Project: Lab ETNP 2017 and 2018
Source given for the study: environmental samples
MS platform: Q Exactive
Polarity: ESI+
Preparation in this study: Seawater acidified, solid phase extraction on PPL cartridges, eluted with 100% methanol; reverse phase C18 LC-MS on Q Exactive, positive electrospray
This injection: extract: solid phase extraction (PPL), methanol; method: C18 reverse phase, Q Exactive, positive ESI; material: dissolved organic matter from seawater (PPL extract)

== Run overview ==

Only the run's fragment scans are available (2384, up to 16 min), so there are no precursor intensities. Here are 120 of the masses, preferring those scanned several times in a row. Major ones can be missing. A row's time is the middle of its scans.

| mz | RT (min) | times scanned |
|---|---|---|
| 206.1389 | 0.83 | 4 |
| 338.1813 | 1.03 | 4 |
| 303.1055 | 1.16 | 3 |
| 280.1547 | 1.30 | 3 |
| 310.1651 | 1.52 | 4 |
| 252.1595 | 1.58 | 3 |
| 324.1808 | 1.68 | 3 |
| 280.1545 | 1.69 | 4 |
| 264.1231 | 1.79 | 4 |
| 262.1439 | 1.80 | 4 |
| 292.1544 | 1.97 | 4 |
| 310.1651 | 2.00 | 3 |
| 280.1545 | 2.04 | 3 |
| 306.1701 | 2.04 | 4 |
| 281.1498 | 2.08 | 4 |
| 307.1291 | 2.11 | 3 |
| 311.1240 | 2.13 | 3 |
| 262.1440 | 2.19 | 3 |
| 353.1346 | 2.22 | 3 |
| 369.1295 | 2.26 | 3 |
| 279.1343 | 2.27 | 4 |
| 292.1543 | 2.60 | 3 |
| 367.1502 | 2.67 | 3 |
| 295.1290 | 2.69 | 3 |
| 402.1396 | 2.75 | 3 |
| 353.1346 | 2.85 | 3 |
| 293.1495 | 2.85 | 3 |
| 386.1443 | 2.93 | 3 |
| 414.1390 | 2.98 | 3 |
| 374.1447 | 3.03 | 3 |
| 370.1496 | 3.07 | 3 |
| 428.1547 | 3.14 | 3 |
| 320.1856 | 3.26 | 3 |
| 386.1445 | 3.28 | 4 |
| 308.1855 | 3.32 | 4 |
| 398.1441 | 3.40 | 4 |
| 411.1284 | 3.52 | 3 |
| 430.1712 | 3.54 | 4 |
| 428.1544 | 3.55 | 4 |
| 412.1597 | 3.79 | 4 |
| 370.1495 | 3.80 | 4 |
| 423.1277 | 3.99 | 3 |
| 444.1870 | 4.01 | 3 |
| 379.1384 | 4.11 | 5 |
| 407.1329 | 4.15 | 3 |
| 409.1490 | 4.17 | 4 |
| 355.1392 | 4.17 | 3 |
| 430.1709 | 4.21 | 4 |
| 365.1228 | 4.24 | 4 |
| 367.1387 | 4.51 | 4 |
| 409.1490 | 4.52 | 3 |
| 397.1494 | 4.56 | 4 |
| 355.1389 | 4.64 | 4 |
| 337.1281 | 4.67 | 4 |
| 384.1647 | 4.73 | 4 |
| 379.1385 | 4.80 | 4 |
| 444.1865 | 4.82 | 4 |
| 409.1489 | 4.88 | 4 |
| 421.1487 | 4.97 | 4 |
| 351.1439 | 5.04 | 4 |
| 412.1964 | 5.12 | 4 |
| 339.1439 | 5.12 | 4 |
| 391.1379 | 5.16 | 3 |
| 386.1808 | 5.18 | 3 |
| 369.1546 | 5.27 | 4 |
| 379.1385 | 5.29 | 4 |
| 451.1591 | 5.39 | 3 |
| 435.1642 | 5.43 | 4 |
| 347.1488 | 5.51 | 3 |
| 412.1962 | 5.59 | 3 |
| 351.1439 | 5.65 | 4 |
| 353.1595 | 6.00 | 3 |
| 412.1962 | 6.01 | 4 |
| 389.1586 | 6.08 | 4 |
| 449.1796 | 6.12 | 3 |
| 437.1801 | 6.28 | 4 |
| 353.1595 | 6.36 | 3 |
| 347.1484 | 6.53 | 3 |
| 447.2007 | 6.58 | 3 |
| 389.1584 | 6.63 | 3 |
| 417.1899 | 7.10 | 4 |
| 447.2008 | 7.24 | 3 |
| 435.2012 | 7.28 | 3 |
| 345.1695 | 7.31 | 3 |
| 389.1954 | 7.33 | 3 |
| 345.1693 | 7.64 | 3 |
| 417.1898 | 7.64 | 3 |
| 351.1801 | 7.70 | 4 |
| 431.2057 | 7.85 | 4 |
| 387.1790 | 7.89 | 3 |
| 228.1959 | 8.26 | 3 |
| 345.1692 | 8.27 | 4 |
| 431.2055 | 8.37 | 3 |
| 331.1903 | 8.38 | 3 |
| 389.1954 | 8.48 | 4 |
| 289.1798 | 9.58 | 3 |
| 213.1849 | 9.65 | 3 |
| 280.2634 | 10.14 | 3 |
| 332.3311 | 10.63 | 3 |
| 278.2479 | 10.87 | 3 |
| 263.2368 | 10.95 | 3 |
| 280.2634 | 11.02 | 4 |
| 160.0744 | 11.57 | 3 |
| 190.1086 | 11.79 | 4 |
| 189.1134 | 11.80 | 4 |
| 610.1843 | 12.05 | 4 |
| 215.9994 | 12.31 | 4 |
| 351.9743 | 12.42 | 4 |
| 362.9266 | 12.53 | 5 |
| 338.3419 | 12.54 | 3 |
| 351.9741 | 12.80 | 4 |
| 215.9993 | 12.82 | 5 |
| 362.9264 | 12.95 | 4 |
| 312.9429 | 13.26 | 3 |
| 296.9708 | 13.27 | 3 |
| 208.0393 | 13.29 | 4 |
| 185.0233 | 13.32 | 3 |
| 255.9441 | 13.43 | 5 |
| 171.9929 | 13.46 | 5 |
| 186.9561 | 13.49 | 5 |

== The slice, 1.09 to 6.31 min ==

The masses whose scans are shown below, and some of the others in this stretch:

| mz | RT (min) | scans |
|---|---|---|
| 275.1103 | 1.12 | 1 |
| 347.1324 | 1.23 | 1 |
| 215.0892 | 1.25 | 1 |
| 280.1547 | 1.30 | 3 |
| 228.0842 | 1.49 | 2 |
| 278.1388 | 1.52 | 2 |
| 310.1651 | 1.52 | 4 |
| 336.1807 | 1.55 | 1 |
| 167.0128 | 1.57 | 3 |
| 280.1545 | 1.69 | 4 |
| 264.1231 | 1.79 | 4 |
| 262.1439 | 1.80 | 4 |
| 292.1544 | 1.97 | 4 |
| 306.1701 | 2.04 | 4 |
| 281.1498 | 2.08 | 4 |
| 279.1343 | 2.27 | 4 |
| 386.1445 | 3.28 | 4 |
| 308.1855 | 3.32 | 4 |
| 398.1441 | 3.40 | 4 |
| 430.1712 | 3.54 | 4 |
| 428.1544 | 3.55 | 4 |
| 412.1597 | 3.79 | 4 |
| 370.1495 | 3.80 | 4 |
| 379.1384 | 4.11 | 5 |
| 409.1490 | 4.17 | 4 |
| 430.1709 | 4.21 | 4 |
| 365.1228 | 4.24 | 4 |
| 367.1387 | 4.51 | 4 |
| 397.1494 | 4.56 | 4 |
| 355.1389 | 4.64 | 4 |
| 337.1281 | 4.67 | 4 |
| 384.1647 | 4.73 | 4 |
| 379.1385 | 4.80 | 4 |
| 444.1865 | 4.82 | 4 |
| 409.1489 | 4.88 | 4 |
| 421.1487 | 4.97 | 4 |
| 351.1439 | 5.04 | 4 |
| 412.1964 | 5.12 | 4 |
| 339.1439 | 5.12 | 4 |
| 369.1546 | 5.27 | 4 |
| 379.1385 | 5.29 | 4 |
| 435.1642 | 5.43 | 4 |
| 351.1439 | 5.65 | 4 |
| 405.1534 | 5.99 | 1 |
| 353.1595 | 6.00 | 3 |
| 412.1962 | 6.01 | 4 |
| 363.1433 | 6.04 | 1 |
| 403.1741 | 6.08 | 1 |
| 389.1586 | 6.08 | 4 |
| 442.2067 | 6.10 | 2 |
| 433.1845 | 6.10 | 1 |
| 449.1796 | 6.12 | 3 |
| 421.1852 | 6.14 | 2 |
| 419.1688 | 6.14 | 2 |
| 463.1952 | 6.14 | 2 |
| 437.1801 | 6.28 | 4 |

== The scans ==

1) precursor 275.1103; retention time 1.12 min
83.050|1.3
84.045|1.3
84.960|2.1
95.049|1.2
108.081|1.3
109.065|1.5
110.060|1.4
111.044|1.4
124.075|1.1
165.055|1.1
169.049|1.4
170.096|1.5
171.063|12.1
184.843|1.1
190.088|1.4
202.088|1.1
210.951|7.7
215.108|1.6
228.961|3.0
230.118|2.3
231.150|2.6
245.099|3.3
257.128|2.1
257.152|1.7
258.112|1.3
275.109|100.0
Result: The ion is C10H20NaO7+. A better scan would help confirm this.

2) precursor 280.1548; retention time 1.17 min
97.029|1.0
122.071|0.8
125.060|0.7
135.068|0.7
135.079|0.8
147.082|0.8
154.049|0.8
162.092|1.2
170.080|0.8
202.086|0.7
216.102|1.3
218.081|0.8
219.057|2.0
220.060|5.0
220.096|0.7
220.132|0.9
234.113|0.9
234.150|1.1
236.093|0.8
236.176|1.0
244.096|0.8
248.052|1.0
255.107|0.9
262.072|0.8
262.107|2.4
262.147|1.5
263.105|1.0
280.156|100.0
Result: The ion is C15H22NO4+. A better scan would help confirm this.

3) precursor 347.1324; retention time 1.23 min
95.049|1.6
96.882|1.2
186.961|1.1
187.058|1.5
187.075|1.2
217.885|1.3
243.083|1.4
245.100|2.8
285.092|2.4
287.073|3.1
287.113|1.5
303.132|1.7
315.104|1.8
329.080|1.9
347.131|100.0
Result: Ion formula probably C13H24NaO9+. A better scan would help confirm this.

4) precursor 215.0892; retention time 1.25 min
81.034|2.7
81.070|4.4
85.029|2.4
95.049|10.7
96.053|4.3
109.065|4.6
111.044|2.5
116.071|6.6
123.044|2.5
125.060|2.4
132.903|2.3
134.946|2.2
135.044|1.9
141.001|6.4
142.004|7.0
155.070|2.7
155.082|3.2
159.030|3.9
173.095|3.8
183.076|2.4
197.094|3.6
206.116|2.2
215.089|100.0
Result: Ion formula probably C8H16NaO5+. A better scan would help confirm this.

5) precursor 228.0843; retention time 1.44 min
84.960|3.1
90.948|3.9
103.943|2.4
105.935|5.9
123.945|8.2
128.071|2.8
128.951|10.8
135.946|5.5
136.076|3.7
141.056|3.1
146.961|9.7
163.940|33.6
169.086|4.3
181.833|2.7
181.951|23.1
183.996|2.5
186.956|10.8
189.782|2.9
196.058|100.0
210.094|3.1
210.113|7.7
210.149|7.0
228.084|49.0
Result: Ion formula probably C8H15NNaO5+. Confidence 0.59.
Assigned peaks: 228.084: C8H15NNaO5+ precursor; 196.058: C7H11NNaO4+ loss of CH4O

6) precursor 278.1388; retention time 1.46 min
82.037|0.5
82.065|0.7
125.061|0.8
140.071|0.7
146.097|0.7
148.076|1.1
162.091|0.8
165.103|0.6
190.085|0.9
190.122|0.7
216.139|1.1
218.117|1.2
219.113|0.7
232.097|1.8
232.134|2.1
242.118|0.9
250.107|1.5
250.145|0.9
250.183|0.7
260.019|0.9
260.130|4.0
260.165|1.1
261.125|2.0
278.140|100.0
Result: Ion formula probably C15H20NO4+. Confidence 0.85.
Assigned peaks: 278.140: C15H20NO4+ precursor; 250.107: C13H16NO4+ loss of C2H4; 242.118: C15H16NO2+ loss of 2 H2O; 232.134: C14H18NO2+ loss of CH2O2; 232.097: C13H14NO3+ loss of C2H6O; 218.117: C13H16NO2+ loss of C2H4O2; 216.139: C14H18NO+ loss of CH2O3; 190.122: C12H16NO+ loss of C3H4O3; 162.091: C10H12NO+; 148.076: C9H10NO+; 146.097: C10H12N+; 140.071: C7H10NO2+; 125.061: C7H9O2+; 82.065: C5H8N+

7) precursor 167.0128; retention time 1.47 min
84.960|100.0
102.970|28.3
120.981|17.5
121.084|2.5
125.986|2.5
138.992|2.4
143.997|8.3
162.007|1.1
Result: Likely inorganic or metal-containing ion. Confidence 0.80.

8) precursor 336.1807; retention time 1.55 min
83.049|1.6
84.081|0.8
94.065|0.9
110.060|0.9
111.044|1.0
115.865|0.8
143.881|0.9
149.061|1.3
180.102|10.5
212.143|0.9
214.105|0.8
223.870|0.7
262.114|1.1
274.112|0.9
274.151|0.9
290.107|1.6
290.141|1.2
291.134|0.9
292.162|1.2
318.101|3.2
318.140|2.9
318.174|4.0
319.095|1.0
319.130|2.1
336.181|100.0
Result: Ion formula probably C18H26NO5+. A better scan would help confirm this.

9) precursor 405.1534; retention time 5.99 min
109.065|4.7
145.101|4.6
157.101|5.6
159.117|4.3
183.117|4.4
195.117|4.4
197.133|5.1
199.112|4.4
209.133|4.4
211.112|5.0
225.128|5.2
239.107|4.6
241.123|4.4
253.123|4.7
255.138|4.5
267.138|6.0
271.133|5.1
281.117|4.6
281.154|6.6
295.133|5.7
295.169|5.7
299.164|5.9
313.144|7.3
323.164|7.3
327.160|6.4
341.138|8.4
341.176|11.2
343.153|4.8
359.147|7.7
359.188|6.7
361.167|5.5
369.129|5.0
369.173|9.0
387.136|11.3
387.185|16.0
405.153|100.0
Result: Ion formula probably C21H25O8+. A better scan would help confirm this. Confidence 0.83.
Assigned peaks: 405.153: C21H25O8+ precursor; 341.138: C20H21O5+ loss of CH2O2 + H2O; 313.144: C19H21O4+ loss of C2H4O4; 299.164: C19H23O3+; 295.133: C19H19O3+; 281.154: C19H21O2+; 281.117: C18H17O3+; 271.133: C17H19O3+; 267.138: C18H19O2+; 255.138: C17H19O2+; 253.123: C17H17O2+; 241.123: C16H17O2+; 239.107: C16H15O2+; 225.128: C16H17O+; 211.112: C15H15O+; 209.133: C16H17+; 199.112: C14H15O+; 197.133: C15H17+; 195.117: C15H15+; 183.117: C14H15+; 159.117: C12H15+; 157.101: C12H13+; 145.101: C11H13+; 109.065: C7H9O+

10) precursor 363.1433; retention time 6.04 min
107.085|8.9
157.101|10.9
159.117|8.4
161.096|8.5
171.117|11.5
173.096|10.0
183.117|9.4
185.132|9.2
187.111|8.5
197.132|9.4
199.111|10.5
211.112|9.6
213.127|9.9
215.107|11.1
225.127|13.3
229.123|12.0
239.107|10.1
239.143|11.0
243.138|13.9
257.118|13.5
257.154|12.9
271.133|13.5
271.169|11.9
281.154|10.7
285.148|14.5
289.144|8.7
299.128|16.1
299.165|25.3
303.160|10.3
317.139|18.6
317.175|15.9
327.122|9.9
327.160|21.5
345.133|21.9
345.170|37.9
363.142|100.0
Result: Ion C19H23O7+, likely [M+H]+ of C19H22O7; structure open. Confidence 0.89.
Assigned peaks: 363.142: C19H23O7+ precursor; 345.133: C19H21O6+ loss of H2O; 327.122: C19H19O5+ loss of 2 H2O; 317.139: C18H21O5+ loss of CH2O2; 299.128: C18H19O4+ loss of CH2O2 + H2O; 289.144: C17H21O4+ loss of C2H2O3; 285.148: C18H21O3+ loss of CH2O4; 271.133: C17H19O3+ loss of C2H4O4; 257.154: C17H21O2+; 257.118: C16H17O3+; 243.138: C16H19O2+; 239.143: C17H19O+; 239.107: C16H15O2+; 229.123: C15H17O2+; 225.127: C16H17O+; 215.107: C14H15O2+; 213.127: C15H17O+; 211.112: C15H15O+; 199.111: C14H15O+; 197.132: C15H17+; 187.111: C13H15O+; 185.132: C14H17+; 183.117: C14H15+; 173.096: C12H13O+; 171.117: C13H15+; 161.096: C11H13O+; 159.117: C12H15+; 157.101: C12H13+; 107.085: C8H11+

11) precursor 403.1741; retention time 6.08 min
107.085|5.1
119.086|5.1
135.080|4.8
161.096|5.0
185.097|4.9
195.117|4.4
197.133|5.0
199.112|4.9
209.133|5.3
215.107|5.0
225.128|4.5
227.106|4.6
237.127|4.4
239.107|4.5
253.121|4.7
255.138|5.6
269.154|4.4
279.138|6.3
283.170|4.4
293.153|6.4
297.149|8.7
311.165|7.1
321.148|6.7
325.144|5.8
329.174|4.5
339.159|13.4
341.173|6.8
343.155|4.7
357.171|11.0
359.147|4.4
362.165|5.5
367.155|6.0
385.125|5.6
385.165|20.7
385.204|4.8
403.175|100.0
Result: Ion formula probably C20H28NaO7+. A better scan would help confirm this. Confidence 0.73.
Assigned peaks: 403.175: C20H28NaO7+ precursor; 359.147: C18H24NaO6+ loss of C2H4O; 343.155: C20H23O5+; 329.174: C20H25O4+; 325.144: C20H21O4+; 311.165: C20H23O3+; 297.149: C19H21O3+; 283.170: C19H23O2+; 279.138: C19H19O2+; 269.154: C18H21O2+; 255.138: C17H19O2+; 253.121: C17H17O2+; 237.127: C17H17O+; 227.106: C15H15O2+; 225.128: C16H17O+; 215.107: C14H15O2+; 209.133: C16H17+; 199.112: C14H15O+; 197.133: C15H17+; 195.117: C15H15+; 185.097: C13H13O+; 161.096: C11H13O+; 135.080: C9H11O+; 119.086: C9H11+; 107.085: C8H11+

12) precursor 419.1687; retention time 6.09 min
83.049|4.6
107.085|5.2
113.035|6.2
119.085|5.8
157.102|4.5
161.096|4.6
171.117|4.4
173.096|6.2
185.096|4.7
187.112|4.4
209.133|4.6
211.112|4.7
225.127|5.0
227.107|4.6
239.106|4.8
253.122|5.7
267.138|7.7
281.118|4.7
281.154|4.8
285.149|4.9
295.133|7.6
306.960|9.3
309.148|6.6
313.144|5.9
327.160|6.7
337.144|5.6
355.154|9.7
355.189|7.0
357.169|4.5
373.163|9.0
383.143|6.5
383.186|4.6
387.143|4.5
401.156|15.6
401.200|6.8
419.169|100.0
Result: Likely metal adduct ion. Confidence 0.57.

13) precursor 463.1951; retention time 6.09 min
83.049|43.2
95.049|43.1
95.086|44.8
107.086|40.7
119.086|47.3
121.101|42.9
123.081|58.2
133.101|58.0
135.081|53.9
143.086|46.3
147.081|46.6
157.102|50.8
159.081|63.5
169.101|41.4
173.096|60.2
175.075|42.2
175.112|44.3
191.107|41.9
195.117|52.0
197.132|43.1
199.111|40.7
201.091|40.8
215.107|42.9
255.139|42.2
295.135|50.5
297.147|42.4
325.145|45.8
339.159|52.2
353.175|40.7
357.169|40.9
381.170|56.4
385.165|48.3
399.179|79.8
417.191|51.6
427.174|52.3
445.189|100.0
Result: The ion is C24H31O9+. A better scan would help confirm this. Confidence 0.94.
Assigned peaks: 427.174: C24H27O7+ loss of 2 H2O; 417.191: C23H29O7+ loss of CH2O2; 399.179: C23H27O6+ loss of CH2O2 + H2O; 385.165: C22H25O6+ loss of C2H6O3; 381.170: C23H25O5+; 357.169: C21H25O5+; 353.175: C22H25O4+; 339.159: C21H23O4+; 255.139: C17H19O2+; 215.107: C14H15O2+; 201.091: C13H13O2+; 199.111: C14H15O+; 197.132: C15H17+; 195.117: C15H15+; 191.107: C12H15O2+; 175.112: C12H15O+; 175.075: C11H11O2+; 173.096: C12H13O+; 169.101: C13H13+; 159.081: C11H11O+; 157.102: C12H13+; 147.081: C10H11O+; 143.086: C11H11+; 135.081: C9H11O+; 133.101: C10H13+; 123.081: C8H11O+; 121.101: C9H13+; 119.086: C9H11+; 107.086: C8H11+; 95.086: C7H11+; 95.049: C6H7O+; 83.049: C5H7O+

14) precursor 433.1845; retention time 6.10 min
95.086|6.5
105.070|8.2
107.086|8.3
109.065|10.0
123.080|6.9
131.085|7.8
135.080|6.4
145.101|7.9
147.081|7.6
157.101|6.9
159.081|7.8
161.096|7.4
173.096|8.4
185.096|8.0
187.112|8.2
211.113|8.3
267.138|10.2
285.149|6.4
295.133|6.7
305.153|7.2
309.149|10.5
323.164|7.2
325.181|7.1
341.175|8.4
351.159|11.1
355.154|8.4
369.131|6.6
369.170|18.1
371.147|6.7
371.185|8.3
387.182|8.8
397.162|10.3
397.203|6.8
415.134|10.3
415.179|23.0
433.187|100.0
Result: Ion C23H29O8+, likely [M+H]+ of C23H28O8; structure open. Confidence 0.71.
Assigned peaks: 433.187: C23H29O8+ precursor; 371.185: C22H27O5+ loss of CH2O3; 369.170: C22H25O5+ loss of CH2O2 + H2O; 355.154: C21H23O5+ loss of C2H6O3; 351.159: C22H23O4+; 341.175: C21H25O4+ loss of C2H4O4; 325.181: C21H25O3+; 323.164: C21H23O3+; 309.149: C20H21O3+; 305.153: C21H21O2+; 295.133: C19H19O3+; 285.149: C18H21O3+; 267.138: C18H19O2+; 211.113: C15H15O+; 187.112: C13H15O+; 185.096: C13H13O+; 173.096: C12H13O+; 161.096: C11H13O+; 159.081: C11H11O+; 157.101: C12H13+; 147.081: C10H11O+; 145.101: C11H13+; 135.080: C9H11O+; 131.085: C10H11+; 123.080: C8H11O+; 109.065: C7H9O+; 107.086: C8H11+; 105.070: C8H9+; 95.086: C7H11+

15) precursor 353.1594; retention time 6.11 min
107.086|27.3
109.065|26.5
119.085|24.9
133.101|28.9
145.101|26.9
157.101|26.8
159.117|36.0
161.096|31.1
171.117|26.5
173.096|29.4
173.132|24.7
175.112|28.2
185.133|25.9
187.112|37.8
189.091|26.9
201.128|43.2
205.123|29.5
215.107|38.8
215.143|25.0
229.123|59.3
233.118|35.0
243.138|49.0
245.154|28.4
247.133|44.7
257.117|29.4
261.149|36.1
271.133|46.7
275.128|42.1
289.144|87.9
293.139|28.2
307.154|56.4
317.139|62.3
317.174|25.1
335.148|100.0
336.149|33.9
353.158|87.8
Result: Ion C18H25O7+, likely [M+H]+ of C18H24O7; structure open. Confidence 0.95.
Assigned peaks: 353.158: C18H25O7+ precursor; 317.139: C18H21O5+ loss of 2 H2O; 307.154: C17H23O5+ loss of CH2O2; 293.139: C16H21O5+ loss of C2H4O2; 289.144: C17H21O4+ loss of CH2O2 + H2O; 275.128: C16H19O4+ loss of C2H6O3; 271.133: C17H19O3+; 261.149: C16H21O3+ loss of C2H4O4; 257.117: C16H17O3+; 247.133: C15H19O3+; 245.154: C16H21O2+; 243.138: C16H19O2+; 233.118: C14H17O3+; 229.123: C15H17O2+; 215.143: C15H19O+; 215.107: C14H15O2+; 205.123: C13H17O2+; 201.128: C14H17O+; 189.091: C12H13O2+; 187.112: C13H15O+; 185.133: C14H17+; 175.112: C12H15O+; 173.132: C13H17+; 173.096: C12H13O+; 171.117: C13H15+; 161.096: C11H13O+; 159.117: C12H15+; 157.101: C12H13+; 145.101: C11H13+; 133.101: C10H13+; 119.085: C9H11+; 109.065: C7H9O+; 107.086: C8H11+

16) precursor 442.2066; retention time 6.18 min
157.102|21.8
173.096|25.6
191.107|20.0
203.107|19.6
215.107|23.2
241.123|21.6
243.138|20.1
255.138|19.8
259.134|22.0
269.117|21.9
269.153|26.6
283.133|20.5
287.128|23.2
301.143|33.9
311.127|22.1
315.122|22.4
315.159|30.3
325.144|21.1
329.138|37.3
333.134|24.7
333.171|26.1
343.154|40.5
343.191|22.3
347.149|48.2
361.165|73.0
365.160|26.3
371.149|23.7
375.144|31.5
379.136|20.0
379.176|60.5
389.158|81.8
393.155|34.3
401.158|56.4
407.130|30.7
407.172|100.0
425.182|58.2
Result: Ion C21H32NO9+, likely [M+NH4]+ of C21H28O9; structure open. Confidence 0.97.
Assigned peaks: 425.182: C21H29O9+ loss of NH3; 393.155: C20H25O8+; 379.176: C20H27O7+ loss of CH5NO2; 375.144: C20H23O7+; 371.149: C21H23O6+; 365.160: C19H25O7+ loss of C2H7NO2; 361.165: C20H25O6+; 347.149: C19H23O6+; 343.154: C20H23O5+; 333.134: C18H21O6+; 329.138: C19H21O5+; 325.144: C20H21O4+; 315.159: C19H23O4+; 315.122: C18H19O5+; 301.143: C18H21O4+; 283.133: C18H19O3+; 269.153: C18H21O2+; 259.134: C16H19O3+; 243.138: C16H19O2+; 241.123: C16H17O2+; 215.107: C14H15O2+; 203.107: C13H15O2+; 191.107: C12H15O2+; 173.096: C12H13O+; 157.102: C12H13+

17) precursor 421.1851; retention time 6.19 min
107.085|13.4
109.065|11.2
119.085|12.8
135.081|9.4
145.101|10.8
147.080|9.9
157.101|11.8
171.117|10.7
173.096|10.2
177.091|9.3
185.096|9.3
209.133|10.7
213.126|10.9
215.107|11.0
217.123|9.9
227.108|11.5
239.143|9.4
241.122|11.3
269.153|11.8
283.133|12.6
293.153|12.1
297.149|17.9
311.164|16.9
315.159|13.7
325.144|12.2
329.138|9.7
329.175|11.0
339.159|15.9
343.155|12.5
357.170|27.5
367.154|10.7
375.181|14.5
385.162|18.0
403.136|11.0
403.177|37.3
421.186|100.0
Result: Ion C22H29O8+, likely [M+H]+ of C22H28O8; structure open. Confidence 0.90.
Assigned peaks: 421.186: C22H29O8+ precursor; 375.181: C21H27O6+ loss of CH2O2; 367.154: C22H23O5+ loss of 3 H2O; 357.170: C21H25O5+ loss of CH2O2 + H2O; 343.155: C20H23O5+ loss of C2H6O3; 339.159: C21H23O4+; 329.175: C20H25O4+ loss of C2H4O4; 329.138: C19H21O5+ loss of C3H8O3; 325.144: C20H21O4+; 315.159: C19H23O4+; 311.164: C20H23O3+; 297.149: C19H21O3+; 293.153: C20H21O2+; 283.133: C18H19O3+; 269.153: C18H21O2+; 241.122: C16H17O2+; 239.143: C17H19O+; 217.123: C14H17O2+; 215.107: C14H15O2+; 209.133: C16H17+; 185.096: C13H13O+; 177.091: C11H13O2+; 173.096: C12H13O+; 171.117: C13H15+; 157.101: C12H13+; 147.080: C10H11O+; 145.101: C11H13+; 135.081: C9H11O+; 119.085: C9H11+; 109.065: C7H9O+; 107.085: C8H11+

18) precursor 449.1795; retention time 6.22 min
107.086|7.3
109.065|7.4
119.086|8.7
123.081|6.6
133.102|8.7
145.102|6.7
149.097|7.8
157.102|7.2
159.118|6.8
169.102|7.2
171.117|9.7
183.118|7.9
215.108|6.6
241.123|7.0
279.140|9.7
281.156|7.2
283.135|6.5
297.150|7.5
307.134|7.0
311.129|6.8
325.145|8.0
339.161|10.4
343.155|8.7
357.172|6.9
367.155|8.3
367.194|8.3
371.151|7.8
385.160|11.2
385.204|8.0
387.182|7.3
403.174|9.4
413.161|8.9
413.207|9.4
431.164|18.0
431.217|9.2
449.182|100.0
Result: The ion is C23H29O9+. A better scan would help confirm this.

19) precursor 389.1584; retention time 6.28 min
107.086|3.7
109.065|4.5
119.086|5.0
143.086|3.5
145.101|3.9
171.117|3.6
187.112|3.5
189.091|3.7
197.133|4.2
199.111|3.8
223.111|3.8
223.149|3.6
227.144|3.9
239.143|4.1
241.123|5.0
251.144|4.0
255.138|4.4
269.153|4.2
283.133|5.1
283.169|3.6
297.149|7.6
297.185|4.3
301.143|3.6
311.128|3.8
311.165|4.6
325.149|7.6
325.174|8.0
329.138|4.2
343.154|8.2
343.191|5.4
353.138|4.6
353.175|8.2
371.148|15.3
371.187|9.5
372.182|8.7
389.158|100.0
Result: Appears at about the same time as scan 16, and the two masses fit one molecule, C21H28O9, as [M+NH4]+ there and [M+H-2H2O]+ here. From this scan alone: Ion formula probably C19H26NaO7+. Confidence 0.74.
Assigned peaks: 389.158: C19H26NaO7+ precursor; 329.138: C19H21O5+; 311.128: C19H19O4+; 301.143: C18H21O4+; 297.149: C19H21O3+; 283.133: C18H19O3+; 269.153: C18H21O2+; 255.138: C17H19O2+; 251.144: C18H19O+; 239.143: C17H19O+; 227.144: C16H19O+; 223.149: C17H19+; 223.111: C16H15O+; 199.111: C14H15O+; 197.133: C15H17+; 189.091: C12H13O2+; 187.112: C13H15O+; 171.117: C13H15+; 145.101: C11H13+; 143.086: C11H11+; 119.086: C9H11+; 109.065: C7H9O+; 107.086: C8H11+

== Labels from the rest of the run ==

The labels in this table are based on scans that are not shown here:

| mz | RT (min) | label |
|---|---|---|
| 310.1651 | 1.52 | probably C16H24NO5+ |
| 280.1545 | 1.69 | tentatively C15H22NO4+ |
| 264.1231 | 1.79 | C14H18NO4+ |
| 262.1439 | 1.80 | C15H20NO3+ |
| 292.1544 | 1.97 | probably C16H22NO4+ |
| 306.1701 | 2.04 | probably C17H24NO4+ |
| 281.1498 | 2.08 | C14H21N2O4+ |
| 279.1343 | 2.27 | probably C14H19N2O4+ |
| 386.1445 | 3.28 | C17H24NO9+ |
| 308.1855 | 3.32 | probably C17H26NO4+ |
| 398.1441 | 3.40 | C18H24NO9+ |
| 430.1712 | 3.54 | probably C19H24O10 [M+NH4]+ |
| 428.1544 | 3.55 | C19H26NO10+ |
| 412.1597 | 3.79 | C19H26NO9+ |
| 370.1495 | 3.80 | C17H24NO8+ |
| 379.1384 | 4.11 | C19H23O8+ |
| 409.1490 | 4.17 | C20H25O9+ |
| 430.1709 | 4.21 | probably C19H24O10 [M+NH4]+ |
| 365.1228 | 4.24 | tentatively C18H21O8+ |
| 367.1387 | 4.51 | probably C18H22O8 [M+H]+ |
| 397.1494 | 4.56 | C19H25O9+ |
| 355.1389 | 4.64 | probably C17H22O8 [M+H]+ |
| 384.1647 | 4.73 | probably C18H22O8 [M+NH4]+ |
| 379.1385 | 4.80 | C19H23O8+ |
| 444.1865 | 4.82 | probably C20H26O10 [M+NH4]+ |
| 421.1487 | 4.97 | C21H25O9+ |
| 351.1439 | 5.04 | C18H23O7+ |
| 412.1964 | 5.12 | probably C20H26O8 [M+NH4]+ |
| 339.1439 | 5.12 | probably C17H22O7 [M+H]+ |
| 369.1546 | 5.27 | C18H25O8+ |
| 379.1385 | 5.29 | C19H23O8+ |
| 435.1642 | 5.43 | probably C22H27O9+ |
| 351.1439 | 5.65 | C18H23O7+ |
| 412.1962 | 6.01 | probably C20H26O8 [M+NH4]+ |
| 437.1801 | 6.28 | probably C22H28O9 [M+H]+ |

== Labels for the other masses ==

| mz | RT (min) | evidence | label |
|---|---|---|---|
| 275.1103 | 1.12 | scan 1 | probably C10H20NaO7+ |
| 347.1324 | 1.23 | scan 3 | tentatively C13H24NaO9+ |
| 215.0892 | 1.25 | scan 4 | tentatively C8H16NaO5+ |
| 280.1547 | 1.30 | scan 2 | probably C15H22NO4+ |
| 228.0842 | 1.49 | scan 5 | tentatively C8H15NNaO5+ |
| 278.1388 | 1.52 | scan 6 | tentatively C15H20NO4+ |
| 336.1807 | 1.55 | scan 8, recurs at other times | tentatively C18H26NO5+ (perhaps background, or a peak's tail) |
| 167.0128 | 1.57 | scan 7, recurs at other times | probably an inorganic or metal-containing ion (perhaps background, or a peak's tail) |
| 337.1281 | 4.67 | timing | probably [M+H-H2O]+ of the molecule that gives 355.1389 (C17H22O8) |
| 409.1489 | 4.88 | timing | probably [M+H-H2O]+ of the molecule that gives 444.1865 (C20H26O10) |
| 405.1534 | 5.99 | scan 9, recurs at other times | tentatively C21H25O8+ (perhaps background, or a peak's tail) |
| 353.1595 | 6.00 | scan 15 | probably C18H24O7 [M+H]+ |
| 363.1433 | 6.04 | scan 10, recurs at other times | probably C19H22O7 [M+H]+ (perhaps background, or a peak's tail) |
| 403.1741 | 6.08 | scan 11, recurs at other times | tentatively C20H28NaO7+ (perhaps background, or a peak's tail) |
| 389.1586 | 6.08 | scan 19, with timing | tentatively C19H26NaO7+, though it may just be [M+H-2H2O]+ of the molecule that gives 442.2067 (C21H28O9) |
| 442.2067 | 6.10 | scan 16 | probably C21H28O9 [M+NH4]+ |
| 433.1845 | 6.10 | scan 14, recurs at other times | probably C23H28O8 [M+H]+ (perhaps background, or a peak's tail) |
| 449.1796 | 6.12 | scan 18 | probably C23H29O9+ |
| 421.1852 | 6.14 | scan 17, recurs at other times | probably C22H28O8 [M+H]+ (perhaps background, or a peak's tail) |
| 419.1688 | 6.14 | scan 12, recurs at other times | probably a metal adduct ion (perhaps background, or a peak's tail) |
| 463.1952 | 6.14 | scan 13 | probably C24H31O9+ |

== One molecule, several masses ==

- At 4.64 min, 2 masses probably come from one molecule, C17H22O8: 355.1389 [M+H]+ and 337.1281 [M+H-H2O]+.
- At 4.82 min, 2 masses probably come from one molecule, C20H26O10: 444.1865 [M+NH4]+ and 409.1489 [M+H-H2O]+.